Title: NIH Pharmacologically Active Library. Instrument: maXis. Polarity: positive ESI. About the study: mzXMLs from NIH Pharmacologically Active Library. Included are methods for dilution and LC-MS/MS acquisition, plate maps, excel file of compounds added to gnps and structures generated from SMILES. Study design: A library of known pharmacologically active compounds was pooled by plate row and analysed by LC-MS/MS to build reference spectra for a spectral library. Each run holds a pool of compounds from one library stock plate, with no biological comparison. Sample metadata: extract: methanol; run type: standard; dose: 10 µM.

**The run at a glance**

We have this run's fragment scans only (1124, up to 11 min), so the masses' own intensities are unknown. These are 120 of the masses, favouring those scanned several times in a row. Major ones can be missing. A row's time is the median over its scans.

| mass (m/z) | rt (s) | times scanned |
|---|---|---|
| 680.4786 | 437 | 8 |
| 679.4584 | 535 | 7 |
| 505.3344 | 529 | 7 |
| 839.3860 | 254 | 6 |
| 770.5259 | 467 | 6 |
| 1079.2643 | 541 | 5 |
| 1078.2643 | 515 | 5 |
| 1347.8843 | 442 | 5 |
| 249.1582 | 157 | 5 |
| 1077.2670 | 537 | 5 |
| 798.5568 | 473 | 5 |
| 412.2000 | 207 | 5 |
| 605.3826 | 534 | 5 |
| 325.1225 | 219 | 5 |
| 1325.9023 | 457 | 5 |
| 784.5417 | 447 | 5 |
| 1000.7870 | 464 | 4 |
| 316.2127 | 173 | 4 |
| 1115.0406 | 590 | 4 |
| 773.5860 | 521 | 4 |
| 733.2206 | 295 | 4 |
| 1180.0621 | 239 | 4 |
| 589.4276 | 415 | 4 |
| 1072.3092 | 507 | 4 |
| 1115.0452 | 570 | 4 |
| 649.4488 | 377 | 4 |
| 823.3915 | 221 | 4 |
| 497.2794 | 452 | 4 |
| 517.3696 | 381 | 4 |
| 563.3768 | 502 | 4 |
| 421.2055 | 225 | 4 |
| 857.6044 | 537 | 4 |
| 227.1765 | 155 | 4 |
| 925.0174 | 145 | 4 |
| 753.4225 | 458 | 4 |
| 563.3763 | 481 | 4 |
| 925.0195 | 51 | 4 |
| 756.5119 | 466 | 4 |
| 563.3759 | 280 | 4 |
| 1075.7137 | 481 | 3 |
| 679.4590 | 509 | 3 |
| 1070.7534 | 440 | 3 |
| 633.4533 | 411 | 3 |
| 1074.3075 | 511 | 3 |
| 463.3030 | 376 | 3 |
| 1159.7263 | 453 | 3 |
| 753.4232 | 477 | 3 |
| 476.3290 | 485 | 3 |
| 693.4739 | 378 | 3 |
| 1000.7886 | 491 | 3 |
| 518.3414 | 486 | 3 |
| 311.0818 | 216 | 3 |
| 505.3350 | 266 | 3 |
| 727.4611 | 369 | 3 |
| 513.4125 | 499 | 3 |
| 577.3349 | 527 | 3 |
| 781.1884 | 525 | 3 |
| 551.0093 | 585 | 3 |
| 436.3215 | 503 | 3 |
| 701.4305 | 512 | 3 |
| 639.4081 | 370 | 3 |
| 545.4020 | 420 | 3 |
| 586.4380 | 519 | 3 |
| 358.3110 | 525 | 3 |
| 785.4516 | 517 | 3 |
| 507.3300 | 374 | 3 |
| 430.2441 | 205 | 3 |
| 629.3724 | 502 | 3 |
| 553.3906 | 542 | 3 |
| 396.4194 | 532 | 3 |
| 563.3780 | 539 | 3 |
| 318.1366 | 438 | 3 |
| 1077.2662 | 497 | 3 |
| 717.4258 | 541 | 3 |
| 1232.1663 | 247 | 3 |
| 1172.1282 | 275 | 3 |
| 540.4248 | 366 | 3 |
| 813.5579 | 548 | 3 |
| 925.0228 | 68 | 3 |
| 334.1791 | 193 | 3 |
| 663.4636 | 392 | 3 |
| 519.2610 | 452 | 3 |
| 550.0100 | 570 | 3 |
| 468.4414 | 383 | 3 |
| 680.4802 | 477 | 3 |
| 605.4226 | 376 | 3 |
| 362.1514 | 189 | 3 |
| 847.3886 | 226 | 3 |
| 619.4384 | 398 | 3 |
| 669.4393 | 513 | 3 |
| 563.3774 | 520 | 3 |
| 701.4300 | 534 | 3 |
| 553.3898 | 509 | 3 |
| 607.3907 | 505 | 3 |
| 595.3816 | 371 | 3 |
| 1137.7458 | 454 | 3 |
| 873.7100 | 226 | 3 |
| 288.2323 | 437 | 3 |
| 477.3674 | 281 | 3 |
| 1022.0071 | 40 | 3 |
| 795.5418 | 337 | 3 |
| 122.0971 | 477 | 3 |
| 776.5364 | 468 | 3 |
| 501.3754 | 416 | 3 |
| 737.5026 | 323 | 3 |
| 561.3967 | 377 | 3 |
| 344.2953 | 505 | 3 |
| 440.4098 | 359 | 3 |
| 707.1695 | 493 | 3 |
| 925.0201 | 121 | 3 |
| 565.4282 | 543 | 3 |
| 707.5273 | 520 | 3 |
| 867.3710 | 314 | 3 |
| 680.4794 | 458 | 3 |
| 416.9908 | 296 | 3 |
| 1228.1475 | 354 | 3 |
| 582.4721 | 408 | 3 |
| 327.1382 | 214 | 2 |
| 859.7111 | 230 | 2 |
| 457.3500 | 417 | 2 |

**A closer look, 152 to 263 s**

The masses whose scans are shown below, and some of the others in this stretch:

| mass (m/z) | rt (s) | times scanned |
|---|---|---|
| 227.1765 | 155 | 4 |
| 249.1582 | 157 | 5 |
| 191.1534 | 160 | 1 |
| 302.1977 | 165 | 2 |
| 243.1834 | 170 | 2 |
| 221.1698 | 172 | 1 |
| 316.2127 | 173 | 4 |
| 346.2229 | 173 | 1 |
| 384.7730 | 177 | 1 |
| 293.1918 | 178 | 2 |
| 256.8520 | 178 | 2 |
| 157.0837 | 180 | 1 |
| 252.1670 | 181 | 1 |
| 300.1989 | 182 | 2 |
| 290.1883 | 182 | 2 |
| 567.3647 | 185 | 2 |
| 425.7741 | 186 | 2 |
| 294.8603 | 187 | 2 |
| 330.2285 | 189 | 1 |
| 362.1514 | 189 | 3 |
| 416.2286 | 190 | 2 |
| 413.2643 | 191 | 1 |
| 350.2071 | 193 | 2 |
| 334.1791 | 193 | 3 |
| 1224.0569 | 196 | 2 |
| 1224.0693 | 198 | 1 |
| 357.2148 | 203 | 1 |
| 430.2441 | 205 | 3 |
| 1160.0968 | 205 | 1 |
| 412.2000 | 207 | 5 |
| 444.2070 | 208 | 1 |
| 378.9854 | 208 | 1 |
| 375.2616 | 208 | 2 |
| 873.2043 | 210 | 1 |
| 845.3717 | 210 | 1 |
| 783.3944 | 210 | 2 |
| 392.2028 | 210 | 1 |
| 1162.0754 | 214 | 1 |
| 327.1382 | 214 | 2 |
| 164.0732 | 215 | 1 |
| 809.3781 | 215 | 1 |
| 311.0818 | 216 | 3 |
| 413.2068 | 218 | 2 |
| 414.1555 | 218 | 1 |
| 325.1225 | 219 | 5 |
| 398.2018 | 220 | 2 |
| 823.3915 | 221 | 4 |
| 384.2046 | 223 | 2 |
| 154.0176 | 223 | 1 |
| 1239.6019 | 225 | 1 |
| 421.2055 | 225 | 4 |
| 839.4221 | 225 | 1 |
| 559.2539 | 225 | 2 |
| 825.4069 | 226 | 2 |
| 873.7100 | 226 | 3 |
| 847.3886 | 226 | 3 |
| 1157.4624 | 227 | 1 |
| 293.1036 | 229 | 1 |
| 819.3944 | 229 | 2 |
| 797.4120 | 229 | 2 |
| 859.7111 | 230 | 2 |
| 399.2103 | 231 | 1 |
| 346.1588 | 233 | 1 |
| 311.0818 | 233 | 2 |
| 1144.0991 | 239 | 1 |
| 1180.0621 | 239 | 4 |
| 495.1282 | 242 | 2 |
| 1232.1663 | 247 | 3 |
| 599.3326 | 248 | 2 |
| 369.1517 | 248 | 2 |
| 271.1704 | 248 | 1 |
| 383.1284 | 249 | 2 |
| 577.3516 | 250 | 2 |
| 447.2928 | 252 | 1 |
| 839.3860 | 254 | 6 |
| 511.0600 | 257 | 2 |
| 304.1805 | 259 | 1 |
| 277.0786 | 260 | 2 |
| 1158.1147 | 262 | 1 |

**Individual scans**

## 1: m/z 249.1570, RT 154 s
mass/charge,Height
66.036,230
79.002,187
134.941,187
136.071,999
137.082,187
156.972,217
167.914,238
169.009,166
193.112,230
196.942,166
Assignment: Composition C12H22N2NaO2+; not identified further. This scan alone may not settle the call. Much of the strong signal is not assigned to this ion.

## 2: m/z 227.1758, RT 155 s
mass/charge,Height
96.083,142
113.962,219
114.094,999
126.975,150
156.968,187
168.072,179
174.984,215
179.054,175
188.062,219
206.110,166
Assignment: Composition C12H23N2O2+; not identified further. This scan alone may not settle the call. Much of the strong signal is not assigned to this ion.

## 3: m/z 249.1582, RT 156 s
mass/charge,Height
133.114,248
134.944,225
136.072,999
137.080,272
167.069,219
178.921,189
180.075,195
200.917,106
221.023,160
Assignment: Composition C12H22N2NaO2+; not identified further. This scan alone may not settle the call. Confidence 0.97.
Peaks: 136.072 C6H11NNaO+

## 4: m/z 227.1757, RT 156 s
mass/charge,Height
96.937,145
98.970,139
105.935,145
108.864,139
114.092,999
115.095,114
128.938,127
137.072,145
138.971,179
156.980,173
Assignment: Composition C12H23N2O2+; not identified further. This scan alone may not settle the call. Much of the strong signal is not assigned to this ion.

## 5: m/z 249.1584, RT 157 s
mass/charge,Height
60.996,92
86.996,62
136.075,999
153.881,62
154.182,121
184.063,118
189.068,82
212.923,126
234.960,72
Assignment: Composition C12H22N2NaO2+; not identified further. This scan alone may not settle the call. Confidence 0.91.
Peaks: 136.075 C8H10NO+

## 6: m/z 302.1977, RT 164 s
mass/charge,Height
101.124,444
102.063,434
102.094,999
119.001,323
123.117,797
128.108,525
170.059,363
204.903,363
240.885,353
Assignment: Composition C15H28NO5+; not identified further. This scan alone may not settle the call. Much of the strong signal is not assigned to this ion.

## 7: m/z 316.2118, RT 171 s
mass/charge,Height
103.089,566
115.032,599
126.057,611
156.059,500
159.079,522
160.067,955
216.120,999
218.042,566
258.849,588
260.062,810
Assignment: Best ion formula, uncertain: C16H30NO5+. This scan alone may not settle the call. Much of the strong signal is not assigned to this ion.

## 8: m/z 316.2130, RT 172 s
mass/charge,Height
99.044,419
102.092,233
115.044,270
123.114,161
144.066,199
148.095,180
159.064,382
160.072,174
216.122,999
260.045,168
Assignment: Best ion formula, uncertain: C16H30NO5+. This scan alone may not settle the call. Confidence 0.78.
Chance of each structure: COC(=O)CCC(=O)OCCN1C(C)(C)CC(O)CC1(C)C as [M+H]+ 10% | CCC=CC[N+](C)(CCOC)CCOC(=O)CCC(=O)OC as [M]+ 5% | COC(=O)CCC(=O)OCCN1C(C)(C)CCC(O)C1(C)C as [M+H]+ 3% | other 82%
Peaks: 99.044 C5H7O2+ | 102.092 C5H12NO+ | 144.066 C6H10NO3+ | 148.095 C6H14NO3+ | 159.064 C7H11O4+ | 216.122 C10H18NO4+

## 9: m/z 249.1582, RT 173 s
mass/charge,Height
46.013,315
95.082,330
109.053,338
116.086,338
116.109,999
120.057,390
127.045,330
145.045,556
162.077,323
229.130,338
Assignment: Best ion formula, uncertain: C14H21N2O2+. This scan alone may not settle the call. Much of the strong signal is not assigned to this ion.

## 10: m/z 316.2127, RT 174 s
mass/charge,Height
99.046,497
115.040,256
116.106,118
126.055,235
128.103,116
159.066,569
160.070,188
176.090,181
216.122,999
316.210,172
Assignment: C16H30NO5+; most likely C16H29NO5 as [M+H]+. No structure assigned. Confidence 0.75.
Chance of each structure for C16H29NO5 [M+H]+: COC(=O)CCC(=O)OCCN1C(C)(C)CC(O)CC1(C)C 44% | C=C(CC(=O)OC)OOCCN1C(C)(C)CC(O)CC1(C)C 5% | other 51%
Peaks: 115.040 C5H7O3+ | 116.106 C6H14NO+ | 126.055 C6H8NO2+ | 159.066 C7H11O4+ | 176.090 C7H14NO4+ | 216.122 C10H18NO4+ | 316.210 precursor

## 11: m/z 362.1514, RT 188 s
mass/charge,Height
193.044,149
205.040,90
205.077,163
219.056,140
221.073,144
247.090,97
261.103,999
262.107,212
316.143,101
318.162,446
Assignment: [M+H]+ of C18H20FN3O4, probably Levofloxacin, CC1COc2c(N3CCN(C)CC3)c(F)cc3c(=O)c(C(=O)O)cn1c23. Confidence 0.85. Likely class: Quinolines and derivatives.
Chance of each structure for C18H20FN3O4 [M+H]+: Levofloxacin, CC1COc2c(N3CCN(C)CC3)c(F)cc3c(=O)c(C(=O)O)cn1c23 85% | other 15%
Peaks: 205.040 C10H6FN2O2+ | 205.077 C11H10FN2O+ | 219.056 C11H8FN2O2+ | 221.073 C11H10FN2O2+ | 247.090 C13H12FN2O2+ | 316.143 C17H19FN3O2+ | 318.162 C17H21FN3O2+

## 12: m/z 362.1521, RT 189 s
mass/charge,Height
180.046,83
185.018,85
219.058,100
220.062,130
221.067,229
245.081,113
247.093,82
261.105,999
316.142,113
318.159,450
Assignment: [M+H]+ of C18H20FN3O4, probably Levofloxacin, CC1COc2c(N3CCN(C)CC3)c(F)cc3c(=O)c(C(=O)O)cn1c23. Confidence 0.77.
Chance of each structure for C18H20FN3O4 [M+H]+: Levofloxacin, CC1COc2c(N3CCN(C)CC3)c(F)cc3c(=O)c(C(=O)O)cn1c23 77% | CC1C(C(=O)O)Oc2c(N3CCN(C)CC3)c(F)cc3c(=O)ccn1c23 7% | CC1COc2c(F)c(N3CCN(C)CC3)cc3c(=O)c(C(=O)O)cn1c23 3% | other 13%
Peaks: 180.046 C9H7FNO2+ | 245.081 C14H13O4+ | 261.105 C14H14FN2O2+ | 316.142 C17H19FN3O2+ | 318.159 C17H21FN3O2+

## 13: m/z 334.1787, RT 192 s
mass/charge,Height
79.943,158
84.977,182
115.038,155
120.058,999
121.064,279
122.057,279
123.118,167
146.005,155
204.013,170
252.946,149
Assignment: Composition C20H25NNaO2+; not identified further. This ion alone may not settle the call. Much of the strong signal is not assigned to this ion.

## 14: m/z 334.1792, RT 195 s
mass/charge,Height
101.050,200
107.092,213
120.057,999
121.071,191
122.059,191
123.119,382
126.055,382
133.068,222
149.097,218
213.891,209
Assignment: Composition C20H25NNaO2+; not identified further. This ion alone may not settle the call. Much of the strong signal is not assigned to this ion.

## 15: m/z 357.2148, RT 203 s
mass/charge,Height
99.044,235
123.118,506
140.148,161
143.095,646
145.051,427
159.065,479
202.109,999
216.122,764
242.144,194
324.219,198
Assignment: Reads as magnesium adduct ion (MgC17H34N2O2Cl+). Confidence 0.51.

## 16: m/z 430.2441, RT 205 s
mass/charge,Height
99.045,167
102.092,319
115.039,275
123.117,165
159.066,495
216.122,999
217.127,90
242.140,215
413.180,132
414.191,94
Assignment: Best ion formula, uncertain: C21H36NO8+. Confidence 0.60.
Peaks: 99.045 C5H7O2+ | 102.092 C5H12NO+ | 115.039 C5H7O3+ | 123.117 C9H15+ | 159.066 C7H11O4+ | 216.122 C10H18NO4+ | 242.140 C12H20NO4+

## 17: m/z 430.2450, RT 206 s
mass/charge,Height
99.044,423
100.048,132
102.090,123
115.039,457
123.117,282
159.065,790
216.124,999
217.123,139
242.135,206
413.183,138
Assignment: [M+H]+ of C21H35NO8, probably COC(=O)CCC(=O)OCCN1C(C)(C)CC(OC(=O)CCC(=O)OC)CC1(C)C. This scan alone may not settle the call. Confidence 0.72.
Chance of each structure for C21H35NO8 [M+H]+: COC(=O)CCC(=O)OCCN1C(C)(C)CC(OC(=O)CCC(=O)OC)CC1(C)C 72% | other 28%
Peaks: 99.044 C5H7O2+ | 102.090 C5H12NO+ | 115.039 C5H7O3+ (piece *C(=O)CCC(=O)OC) | 123.117 C9H15+ | 159.065 C7H11O4+ (piece *CCOC(=O)CCC(=O)OC) | 216.124 C10H18NO4+ | 217.123 C14H17O2+

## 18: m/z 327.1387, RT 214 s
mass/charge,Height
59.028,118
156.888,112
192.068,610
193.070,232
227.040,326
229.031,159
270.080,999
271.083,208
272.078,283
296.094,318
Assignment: Tentatively Clozapine, CN1CCN(C2=Nc3cc(Cl)ccc3Nc3ccccc32)CC1 (C18H19ClN4, [M+H]+). Confidence 0.61. Likely class: Benzodiazepines.
Chance of each structure for C18H19ClN4 [M+H]+: Clozapine, CN1CCN(C2=Nc3cc(Cl)ccc3Nc3ccccc32)CC1 61% | CN1CCN(C2=Nc3ccccc3Nc3ccc(Cl)cc32)CC1 5% | other 34%
Peaks: 270.080 C15H13ClN3+ | 296.094 C17H15ClN3+

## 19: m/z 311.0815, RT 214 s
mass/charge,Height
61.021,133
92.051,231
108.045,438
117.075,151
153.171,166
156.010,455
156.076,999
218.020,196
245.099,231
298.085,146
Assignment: Tentatively Sulfadimethoxine, COc1cc(NS(=O)(=O)c2ccc(N)cc2)nc(OC)n1 (C12H14N4O4S, [M+H]+). Confidence 0.59. Likely class: Benzene and substituted derivatives.
Chance of each structure for C12H14N4O4S [M+H]+: Sulfadimethoxine, COc1cc(NS(=O)(=O)c2ccc(N)cc2)nc(OC)n1 59% | Sulfadoxine, COc1ncnc(NS(=O)(=O)c2ccc(N)cc2)c1OC 10% | sulphamoprine, COc1cc(OC)nc(NS(=O)(=O)c2ccc(N)cc2)n1 9% | other 22%
Peaks: 108.045 C6H6NO+ | 156.010 C6H6NO2S+ | 156.076 C6H10N3O2+

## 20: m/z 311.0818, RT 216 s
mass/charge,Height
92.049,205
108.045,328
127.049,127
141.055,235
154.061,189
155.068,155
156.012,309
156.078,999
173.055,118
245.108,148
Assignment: Tentatively Sulfadimethoxine, COc1cc(NS(=O)(=O)c2ccc(N)cc2)nc(OC)n1 (C12H14N4O4S, [M+H]+). Confidence 0.59. Likely class: Benzene and substituted derivatives.
Chance of each structure for C12H14N4O4S [M+H]+: Sulfadimethoxine, COc1cc(NS(=O)(=O)c2ccc(N)cc2)nc(OC)n1 59% | sulphamoprine, COc1cc(OC)nc(NS(=O)(=O)c2ccc(N)cc2)n1 21% | Sulfadoxine, COc1ncnc(NS(=O)(=O)c2ccc(N)cc2)c1OC 14% | other 6%
Peaks: 92.049 C6H6N+ | 108.045 C6H6NO+ | 127.049 C5H7N2O2+ | 141.055 C7H9O3+ | 154.061 C6H8N3O2+ | 156.012 C6H6NO2S+ | 173.055 C6H9N2O4+

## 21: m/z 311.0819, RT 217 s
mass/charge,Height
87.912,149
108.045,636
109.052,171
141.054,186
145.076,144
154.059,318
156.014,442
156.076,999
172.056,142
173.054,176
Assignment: Tentatively Sulfadimethoxine, COc1cc(NS(=O)(=O)c2ccc(N)cc2)nc(OC)n1 (C12H14N4O4S, [M+H]+). Confidence 0.61. Likely class: Benzene and substituted derivatives.
Chance of each structure for C12H14N4O4S [M+H]+: Sulfadimethoxine, COc1cc(NS(=O)(=O)c2ccc(N)cc2)nc(OC)n1 61% | Sulfadoxine, COc1ncnc(NS(=O)(=O)c2ccc(N)cc2)c1OC 16% | sulphamoprine, COc1cc(OC)nc(NS(=O)(=O)c2ccc(N)cc2)n1 4% | other 19%
Peaks: 108.045 C6H6NO+ | 141.054 C7H9O3+ | 145.076 C9H9N2+ | 154.059 C6H8N3O2+ | 156.076 C6H10N3O2+ | 173.054 C6H9N2O4+

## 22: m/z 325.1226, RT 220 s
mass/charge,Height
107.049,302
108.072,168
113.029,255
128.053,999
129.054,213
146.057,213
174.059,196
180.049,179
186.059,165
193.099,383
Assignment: Best ion formula, uncertain: C15H21N2O4S+. Confidence 0.58.
Chance of each structure for C15H20N2O4S [M+H]+: CC1(C)SC(CNC(=O)COc2ccccc2)NC1C(=O)O 38% | other 62%
Peaks: 107.049 C7H7O+ | 128.053 C6H10NS+ | 174.059 C7H12NO2S+ | 180.049 C9H10NOS+ | 186.059 C8H12NO2S+ | 193.099 C7H17N2O2S+

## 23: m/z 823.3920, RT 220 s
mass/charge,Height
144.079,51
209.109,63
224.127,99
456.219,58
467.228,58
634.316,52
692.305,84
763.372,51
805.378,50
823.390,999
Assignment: Best ion formula, uncertain: C46H55N4O10+. This scan alone may not settle the call. Confidence 0.82.
Chance of each structure for C46H54N4O10 [M+H]+: Vinformide, CCC12CN3CCc4c([nH]c5ccccc45)C(C(=O)OC)(c4cc5c(cc4OC)N(C=O)C4C(O)(C(=O)OC)C(OC(C)=O)C6(CC)C=CCN7CCC54C76)CC(C3)C1O2 15% | CCC1=CN(C=O)CCc2c([nH]c3ccccc23)C(C(=O)OC)(c2cc3c(cc2OC)N(C)C2C(O)(C(=O)OC)C(OC(C)=O)C4(CC)C=CCN5CCC32C54)CC(=O)C1 3% | CCC1(O)CC2CN(CCc3c([nH]c4ccccc34)C(C(=O)OC)(c3cc4c(cc3OC)N(C=O)C3C(O)(C(=O)OC)C(OC(C)=O)C5(CC)C=CC6C7CC43C5N67)C2)C1 3% | CCC1(O)CN2CCC34C(=Nc5ccccc53)C(C(=O)OC)(c3cc5c(cc3OC)N(C=O)C3C(O)(C(=O)OC)C(OC(C)=O)C6(CC)C=CCN7CCC53C76)CC(C2)C14 3% | other 76%
Peaks: 144.079 C10H10N+ | 209.109 C14H13N2+ | 224.127 C12H18NO3+ | 763.372 C44H51N4O8+ | 805.378 C46H53N4O9+ | 823.390 precursor

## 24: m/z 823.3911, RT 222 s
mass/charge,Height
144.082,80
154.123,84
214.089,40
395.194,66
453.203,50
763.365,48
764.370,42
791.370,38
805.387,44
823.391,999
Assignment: Best ion formula, uncertain: C46H55N4O10+. Confidence 0.84.
Chance of each structure for C46H54N4O10 [M+H]+: Vinformide, CCC12CN3CCc4c([nH]c5ccccc45)C(C(=O)OC)(c4cc5c(cc4OC)N(C=O)C4C(O)(C(=O)OC)C(OC(C)=O)C6(CC)C=CCN7CCC54C76)CC(C3)C1O2 20% | CCC1=CN(C=O)CCc2c([nH]c3ccccc23)C(C(=O)OC)(c2cc3c(cc2OC)N(C)C2C(O)(C(=O)OC)C(OC(C)=O)C4(CC)C=CCN5CCC32C54)CC(=O)C1 4% | CCC1(O)CC2CN(CCc3c([nH]c4ccccc34)C(C(=O)OC)(c3cc4c(cc3OC)N(C=O)C3C(O)(C(=O)OC)C(OC(C)=O)C5(CC)C=CC6C7CC43C5N67)C2)C1 4% | CCC1(O)CN2CCC34C(=Nc5ccccc53)C(C(=O)OC)(c3cc5c(cc3OC)N(C=O)C3C(O)(C(=O)OC)C(OC(C)=O)C6(CC)C=CCN7CCC53C76)CC(C2)C14 3% | other 69%
Peaks: 144.082 C10H10N+ | 154.123 C9H16NO+ | 763.365 C44H51N4O8+ | 791.370 C45H51N4O9+ | 805.387 C46H53N4O9+ | 823.391 precursor

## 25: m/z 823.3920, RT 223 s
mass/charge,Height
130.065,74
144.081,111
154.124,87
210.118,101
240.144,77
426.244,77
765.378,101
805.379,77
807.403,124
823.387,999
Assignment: Best ion formula, uncertain: C46H55N4O10+. This scan alone may not settle the call. Confidence 0.82.
Chance of each structure for C46H54N4O10 [M+H]+: Vinformide, CCC12CN3CCc4c([nH]c5ccccc45)C(C(=O)OC)(c4cc5c(cc4OC)N(C=O)C4C(O)(C(=O)OC)C(OC(C)=O)C6(CC)C=CCN7CCC54C76)CC(C3)C1O2 15% | CCC1=CN(C=O)CCc2c([nH]c3ccccc23)C(C(=O)OC)(c2cc3c(cc2OC)N(C)C2C(O)(C(=O)OC)C(OC(C)=O)C4(CC)C=CCN5CCC32C54)CC(=O)C1 3% | CCC1(O)CC2CN(CCc3c([nH]c4ccccc34)C(C(=O)OC)(c3cc4c(cc3OC)N(C=O)C3C(O)(C(=O)OC)C(OC(C)=O)C5(CC)C=CC6C7CC43C5N67)C2)C1 3% | CCC1(O)CN2CCC34C(=Nc5ccccc53)C(C(=O)OC)(c3cc5c(cc3OC)N(C=O)C3C(O)(C(=O)OC)C(OC(C)=O)C6(CC)C=CCN7CCC53C76)CC(C2)C14 3% | other 76%
Peaks: 130.065 C9H8N+ | 144.081 C10H10N+ | 240.144 C9H22NO6+ | 805.379 C46H53N4O9+ | 823.387 precursor

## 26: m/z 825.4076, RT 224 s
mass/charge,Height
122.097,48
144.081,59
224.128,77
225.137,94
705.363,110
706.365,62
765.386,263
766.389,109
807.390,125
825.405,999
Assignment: Tentatively Vincristine, CCC1(O)CC2CN(CCc3c([nH]c4ccccc34)C(C(=O)OC)(c3cc4c(cc3OC)N(C=O)C3C(O)(C(=O)OC)C(OC(C)=O)C5(CC)C=CCN6CCC43C65)C2)C1 (C46H56N4O10, [M+H]+). Confidence 0.58.
Chance of each structure for C46H56N4O10 [M+H]+: Vincristine, CCC1(O)CC2CN(CCc3c([nH]c4ccccc34)C(C(=O)OC)(c3cc4c(cc3OC)N(C=O)C3C(O)(C(=O)OC)C(OC(C)=O)C5(CC)C=CCN6CCC43C65)C2)C1 58% | CCC1(O)CC2CN(CCc3c([nH]c4ccccc34)C(C(=O)OC)(c3cc4c(cc3CO)N(C=O)C3C(O)(C(=O)OC)C(OC(C)=O)C5(CC)C=CCN6CCC43C65)C2)C1 9% | CCC1(O)CC2CN(CCc3c([nH]c4ccccc34)C(C(=O)OC)(c3ccc4c(c3OC)N(C=O)C3C(O)(C(=O)OC)C(OC(C)=O)C5(CC)C=CCN6CCC43C65)C2)C1 7% | CCC1(O)CC2CN(CCc3c([nH]c4ccccc34)C(C(=O)OC)(c3cc(OC)cc4c3C35CCN6CC=CC(CC)(C(OC(C)=O)C(O)(OC(C)=O)C3N4C=O)C65)C2)C1 7% | CCC1C(O)CN2CCc3c([nH]c4ccccc34)C(C(=O)OC)(c3cc4c(cc3OC)N(C=O)C3C(O)(C(=O)OC)C(OC(C)=O)C5(CC)C=CCN6CCC43C65)CC1C2 5% | other 14%
Peaks: 122.097 C8H12N+ | 144.081 C10H10N+ | 224.128 C12H18NO3+ | 225.137 C15H17N2+ | 765.386 C44H53N4O8+ | 807.390 C46H55N4O9+ | 825.405 precursor

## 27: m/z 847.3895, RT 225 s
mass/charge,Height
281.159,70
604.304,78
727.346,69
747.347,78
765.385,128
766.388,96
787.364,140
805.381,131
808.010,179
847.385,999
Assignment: Comes out with scan 26, and together they fit one molecule, C46H56N4O10, as [M+H]+ there and [M+Na]+ here. The ion is then C46H56N4NaO10+.
Peaks: 787.364 C44H52N4NaO8+ | 847.385 precursor

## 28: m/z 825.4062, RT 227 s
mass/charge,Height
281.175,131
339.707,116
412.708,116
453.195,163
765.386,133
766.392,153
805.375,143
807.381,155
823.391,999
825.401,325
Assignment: Best ion formula, uncertain: C46H57N4O10+.

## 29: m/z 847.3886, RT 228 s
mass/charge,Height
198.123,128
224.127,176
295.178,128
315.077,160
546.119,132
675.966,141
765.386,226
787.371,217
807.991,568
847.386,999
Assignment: Comes out with scan 26, and together they fit one molecule, C46H56N4O10, as [M+H]+ there and [M+Na]+ here. The ion is then C46H56N4NaO10+.

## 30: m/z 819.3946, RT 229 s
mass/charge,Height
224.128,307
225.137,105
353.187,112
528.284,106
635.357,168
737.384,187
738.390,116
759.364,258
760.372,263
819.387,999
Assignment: Best ion formula, uncertain: C45H56N4NaO9+. Confidence 0.58.
Chance of each structure for C45H56N4O9 [M+Na]+: CCC1(O)CC2CN(CCc3c([nH]c4ccccc34)C(C(=O)OC)(c3cc4c(cc3OC)NC3C(O)(C(=O)OC)C(OC(C)=O)C5(CC)C=CCN6CCC43C65)C2)C1 29% | CCC12C=CCN3CCC4(c5cc(C6(C(=O)OC)CC7CN(CCc8c6[nH]c6ccccc86)CC(C)(O)C7)c(OC)cc5N(C)C4C(O)(C(=O)OC)C1OC(C)=O)C32 4% | CCC12C=CCN3CCC4(c5cc(C6(C(=O)OC)CC7CN(CCc8c6[nH]c6ccccc86)CC(C)(O)C7)c(OC)cc5N(C)C4C(O)(OC(C)=O)C1OC(C)=O)C32 4% | other 63%
Peaks: 224.128 C12H18NO3+ | 819.387 precursor

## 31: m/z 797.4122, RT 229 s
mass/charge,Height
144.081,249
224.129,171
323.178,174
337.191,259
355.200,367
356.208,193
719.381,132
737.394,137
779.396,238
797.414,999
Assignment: Best ion formula, uncertain: C45H57N4O9+. Confidence 0.84.
Chance of each structure for C45H56N4O9 [M+H]+: CCC1(O)CC2CN(CCc3c([nH]c4ccccc34)C(C(=O)OC)(c3cc4c(cc3OC)NC3C(O)(C(=O)OC)C(OC(C)=O)C5(CC)C=CCN6CCC43C65)C2)C1 29% | CCC1(O)CC2CN(CCc3c([nH]c4ccccc34)C(C(=O)OC)(c3cc4c(cc3OC)N(C=O)C3C(O)(C(=O)OC)C(OC)C5(CC)C=CCN6CCC43C65)C2)C1 7% | CCC1(O)CC2CN(CCc3c([nH]c4ccccc34)C(C(=O)OC)(c3cc4c(cc3OC)N(C)C3C(OC(C)=O)(C(=O)O)C(O)C5(CC)C=CCN6CCC43C65)C2)C1 4% | CCC1(O)CC2CN(CCc3c([nH]c4ccccc34)C(C(=O)OC)(c3cc4c(cc3OC)N(C)C3C(O)(C(=O)O)C(OC(C)=O)C5(CC)C=CCN6CCC43C65)C2)C1 4% | other 56%
Peaks: 144.081 C10H10N+ | 224.129 C12H18NO3+ | 737.394 C43H53N4O7+ | 779.396 C45H55N4O8+ | 797.414 precursor

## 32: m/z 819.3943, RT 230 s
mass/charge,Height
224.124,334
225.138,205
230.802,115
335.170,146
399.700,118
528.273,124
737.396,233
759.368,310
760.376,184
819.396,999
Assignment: Best ion formula, uncertain: C45H56N4NaO9+. This ion alone may not settle the call. Confidence 0.82.
Peaks: 759.368 C43H52N4NaO7+ | 819.396 precursor

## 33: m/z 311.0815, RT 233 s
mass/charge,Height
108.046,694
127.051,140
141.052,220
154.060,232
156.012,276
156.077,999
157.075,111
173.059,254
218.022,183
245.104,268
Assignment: [M+H]+ of C12H14N4O4S, probably Sulfadimethoxine, COc1cc(NS(=O)(=O)c2ccc(N)cc2)nc(OC)n1. Confidence 0.74. Likely class: Benzene and substituted derivatives.
Chance of each structure for C12H14N4O4S [M+H]+: Sulfadimethoxine, COc1cc(NS(=O)(=O)c2ccc(N)cc2)nc(OC)n1 74% | sulphamoprine, COc1cc(OC)nc(NS(=O)(=O)c2ccc(N)cc2)n1 9% | Sulfadoxine, COc1ncnc(NS(=O)(=O)c2ccc(N)cc2)c1OC 5% | other 12%
Peaks: 127.051 C5H7N2O2+ | 154.060 C6H8N3O2+ (piece *Nc1cc(OC)nc(OC)n1) | 156.012 C6H6NO2S+ (piece *S(=O)(=O)c1ccc(N)cc1) | 156.077 C6H10N3O2+ (piece *Nc1cc(OC)nc(OC)n1) | 157.075 C10H9N2+ | 218.022 C6H8N3O4S+ (piece *S(=O)(=O)Nc1cc(OC)nc(OC)n1) | 245.104 C12H13N4O2+

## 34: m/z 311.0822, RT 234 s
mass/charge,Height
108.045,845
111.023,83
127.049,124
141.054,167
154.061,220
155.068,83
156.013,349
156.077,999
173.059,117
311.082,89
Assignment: [M+H]+ of C12H14N4O4S, probably Sulfadimethoxine, COc1cc(NS(=O)(=O)c2ccc(N)cc2)nc(OC)n1. Confidence 0.75. Likely class: Benzene and substituted derivatives.
Chance of each structure for C12H14N4O4S [M+H]+: Sulfadimethoxine, COc1cc(NS(=O)(=O)c2ccc(N)cc2)nc(OC)n1 75% | sulphamoprine, COc1cc(OC)nc(NS(=O)(=O)c2ccc(N)cc2)n1 9% | Sulfadoxine, COc1ncnc(NS(=O)(=O)c2ccc(N)cc2)c1OC 5% | other 11%
Peaks: 108.045 C6H6NO+ | 127.049 C5H7N2O2+ | 141.054 C7H9O3+ | 154.061 C6H8N3O2+ (piece *Nc1cc(OC)nc(OC)n1) | 156.077 C6H10N3O2+ (piece *Nc1cc(OC)nc(OC)n1) | 311.082 precursor

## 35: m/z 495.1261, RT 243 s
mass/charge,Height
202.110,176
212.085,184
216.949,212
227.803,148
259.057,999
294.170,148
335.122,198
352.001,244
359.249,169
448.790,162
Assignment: Best ion formula, uncertain: C24H24NaO10+. Much of the strong signal is not assigned to this ion.

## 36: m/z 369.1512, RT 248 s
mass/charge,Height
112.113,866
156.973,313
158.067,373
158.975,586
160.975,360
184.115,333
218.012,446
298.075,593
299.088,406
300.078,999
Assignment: Tentatively CN(C(=O)Cc1ccc(Cl)c(Cl)c1)C1CCCCC1N1CCCC1 (C19H26Cl2N2O, [M+H]+). Confidence 0.61. Likely class: Benzene and substituted derivatives.
Chance of each structure for C19H26Cl2N2O [M+H]+: CN(C(=O)Cc1ccc(Cl)c(Cl)c1)C1CCCCC1N1CCCC1 61% | CN(C(=O)Cc1cccc(Cl)c1Cl)C1CCCCC1N1CCCC1 4% | CN(C(=O)Cc1c(Cl)cccc1Cl)C1CCCCC1N1CCCC1 4% | other 31%
Peaks: 112.113 C7H14N+ | 158.975 C7H5Cl2+ | 218.012 C9H10Cl2NO+ | 298.075 C15H18Cl2NO+

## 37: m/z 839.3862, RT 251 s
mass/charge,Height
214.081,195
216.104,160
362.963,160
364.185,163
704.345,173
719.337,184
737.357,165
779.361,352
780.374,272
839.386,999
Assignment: Best ion formula, uncertain: C46H55N4O11+. Confidence 0.58.
Chance of each structure for C46H54N4O11 [M+H]+: CCC(=O)CC1CN(C=O)CCc2c([nH]c3ccccc23)C(C(=O)OC)(c2cc3c(cc2OC)N(C=O)C2C(O)(C(=O)OC)C(OC(C)=O)C4(CC)C=CCN5CCC32C54)C1 38% | other 62%
Peaks: 214.081 C8H12N3O4+ | 216.104 C13H14NO2+ | 364.185 C18H26N3O5+ | 779.361 C44H51N4O9+ | 839.386 precursor

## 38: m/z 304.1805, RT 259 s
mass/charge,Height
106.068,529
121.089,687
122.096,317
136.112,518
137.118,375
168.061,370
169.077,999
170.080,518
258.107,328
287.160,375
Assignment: Best ion formula, uncertain: C20H22N3+. Much of the strong signal is not assigned to this ion.

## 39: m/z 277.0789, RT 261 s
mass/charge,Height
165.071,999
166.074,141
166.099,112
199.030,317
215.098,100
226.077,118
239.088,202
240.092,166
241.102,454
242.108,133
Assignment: Best ion formula, uncertain: C19H14Cl+. Confidence 0.55.
Chance of each structure for C19H15ClO [M+H-H2O]+: (2-Chlorophenyl)diphenylmethanol, OC(c1ccccc1)(c1ccccc1)c1ccccc1Cl 49% | other 51%
Peaks: 165.071 C13H9+ | 199.030 C13H8Cl+ | 241.102 C19H13+

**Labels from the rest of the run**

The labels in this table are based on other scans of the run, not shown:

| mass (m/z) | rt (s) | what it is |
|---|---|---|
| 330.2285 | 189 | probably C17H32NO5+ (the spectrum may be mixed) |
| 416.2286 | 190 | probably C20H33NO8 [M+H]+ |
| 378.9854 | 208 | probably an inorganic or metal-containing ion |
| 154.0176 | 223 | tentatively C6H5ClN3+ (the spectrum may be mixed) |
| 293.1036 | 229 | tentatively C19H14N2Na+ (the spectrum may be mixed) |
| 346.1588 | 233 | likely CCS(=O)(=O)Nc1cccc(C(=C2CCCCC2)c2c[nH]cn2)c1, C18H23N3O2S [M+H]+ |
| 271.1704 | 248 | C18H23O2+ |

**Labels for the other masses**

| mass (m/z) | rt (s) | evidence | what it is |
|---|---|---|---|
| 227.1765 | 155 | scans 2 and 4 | probably C12H23N2O2+ (the spectrum may be mixed) |
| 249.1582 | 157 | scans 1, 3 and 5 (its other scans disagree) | probably C12H22N2NaO2+ (the spectrum may be mixed) |
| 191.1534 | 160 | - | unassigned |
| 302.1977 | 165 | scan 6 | probably C15H28NO5+ (the spectrum may be mixed) |
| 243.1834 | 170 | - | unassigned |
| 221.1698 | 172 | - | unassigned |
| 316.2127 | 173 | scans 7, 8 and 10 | probably C16H29NO5 [M+H]+ |
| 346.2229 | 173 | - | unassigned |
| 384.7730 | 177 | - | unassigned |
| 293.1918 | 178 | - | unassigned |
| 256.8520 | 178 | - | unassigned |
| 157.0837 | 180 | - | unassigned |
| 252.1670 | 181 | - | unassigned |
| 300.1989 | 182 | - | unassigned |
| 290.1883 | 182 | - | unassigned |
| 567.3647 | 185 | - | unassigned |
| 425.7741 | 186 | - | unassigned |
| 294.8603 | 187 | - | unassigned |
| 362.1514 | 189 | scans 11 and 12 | likely Levofloxacin, C18H20FN3O4 [M+H]+ |
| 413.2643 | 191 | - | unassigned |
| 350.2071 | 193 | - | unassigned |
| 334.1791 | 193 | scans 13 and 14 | probably C20H25NNaO2+ (the spectrum may be mixed) |
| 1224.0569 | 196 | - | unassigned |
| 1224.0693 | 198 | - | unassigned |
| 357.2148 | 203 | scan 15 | probably a magnesium adduct ion |
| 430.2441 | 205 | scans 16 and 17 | likely COC(=O)CCC(=O)OCCN1C(C)(C)CC(OC(=O)CCC(=O)OC)CC1(C)C, C21H35NO8 [M+H]+, usually a lab contaminant |
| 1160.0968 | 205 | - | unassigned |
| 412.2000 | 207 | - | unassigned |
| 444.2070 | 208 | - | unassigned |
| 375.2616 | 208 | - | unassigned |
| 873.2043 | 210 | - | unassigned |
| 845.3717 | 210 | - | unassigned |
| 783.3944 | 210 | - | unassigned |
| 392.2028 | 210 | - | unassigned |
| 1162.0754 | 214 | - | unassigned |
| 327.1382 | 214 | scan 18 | tentatively Clozapine, C18H19ClN4 [M+H]+ |
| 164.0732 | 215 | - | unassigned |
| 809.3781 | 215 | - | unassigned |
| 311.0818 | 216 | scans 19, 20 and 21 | tentatively Sulfadimethoxine, C12H14N4O4S [M+H]+, often an added standard |
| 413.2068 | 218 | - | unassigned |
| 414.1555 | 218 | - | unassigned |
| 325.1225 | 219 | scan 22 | tentatively C15H21N2O4S+ |
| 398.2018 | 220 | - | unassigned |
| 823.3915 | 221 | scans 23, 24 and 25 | tentatively C46H55N4O10+ |
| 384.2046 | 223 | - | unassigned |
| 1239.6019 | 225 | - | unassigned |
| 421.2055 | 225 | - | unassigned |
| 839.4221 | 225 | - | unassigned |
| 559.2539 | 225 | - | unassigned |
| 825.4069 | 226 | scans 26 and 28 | tentatively Vincristine, C46H56N4O10 [M+H]+ |
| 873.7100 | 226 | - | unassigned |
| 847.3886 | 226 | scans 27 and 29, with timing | probably [M+Na]+ of the molecule that gives 825.4069 (tentatively Vincristine) |
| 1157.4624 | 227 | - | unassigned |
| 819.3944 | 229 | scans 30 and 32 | tentatively C45H56N4NaO9+ |
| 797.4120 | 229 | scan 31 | tentatively C45H57N4O9+ |
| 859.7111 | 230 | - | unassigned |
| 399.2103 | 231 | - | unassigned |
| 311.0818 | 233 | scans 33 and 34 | likely Sulfadimethoxine, C12H14N4O4S [M+H]+, often an added standard |
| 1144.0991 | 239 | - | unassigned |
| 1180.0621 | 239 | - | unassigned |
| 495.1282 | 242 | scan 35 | tentatively C24H24NaO10+ (the spectrum may be mixed) |
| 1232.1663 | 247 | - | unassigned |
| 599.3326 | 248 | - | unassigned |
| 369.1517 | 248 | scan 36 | tentatively CN(C(=O)Cc1ccc(Cl)c(Cl)c1)C1CCCCC1N1CCCC1, C19H26Cl2N2O [M+H]+ |
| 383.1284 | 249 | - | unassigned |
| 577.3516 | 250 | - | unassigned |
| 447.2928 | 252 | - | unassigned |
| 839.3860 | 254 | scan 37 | tentatively C46H55N4O11+ |
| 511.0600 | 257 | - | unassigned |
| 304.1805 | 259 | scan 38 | tentatively C20H22N3+ (the spectrum may be mixed) |
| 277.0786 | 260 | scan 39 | tentatively C19H14Cl+ |
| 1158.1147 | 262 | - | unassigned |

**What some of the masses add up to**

- At 226 s, 2 masses probably come from one molecule, tentatively Vincristine (C46H56N4O10): 825.4069 [M+H]+ and 847.3886 [M+Na]+.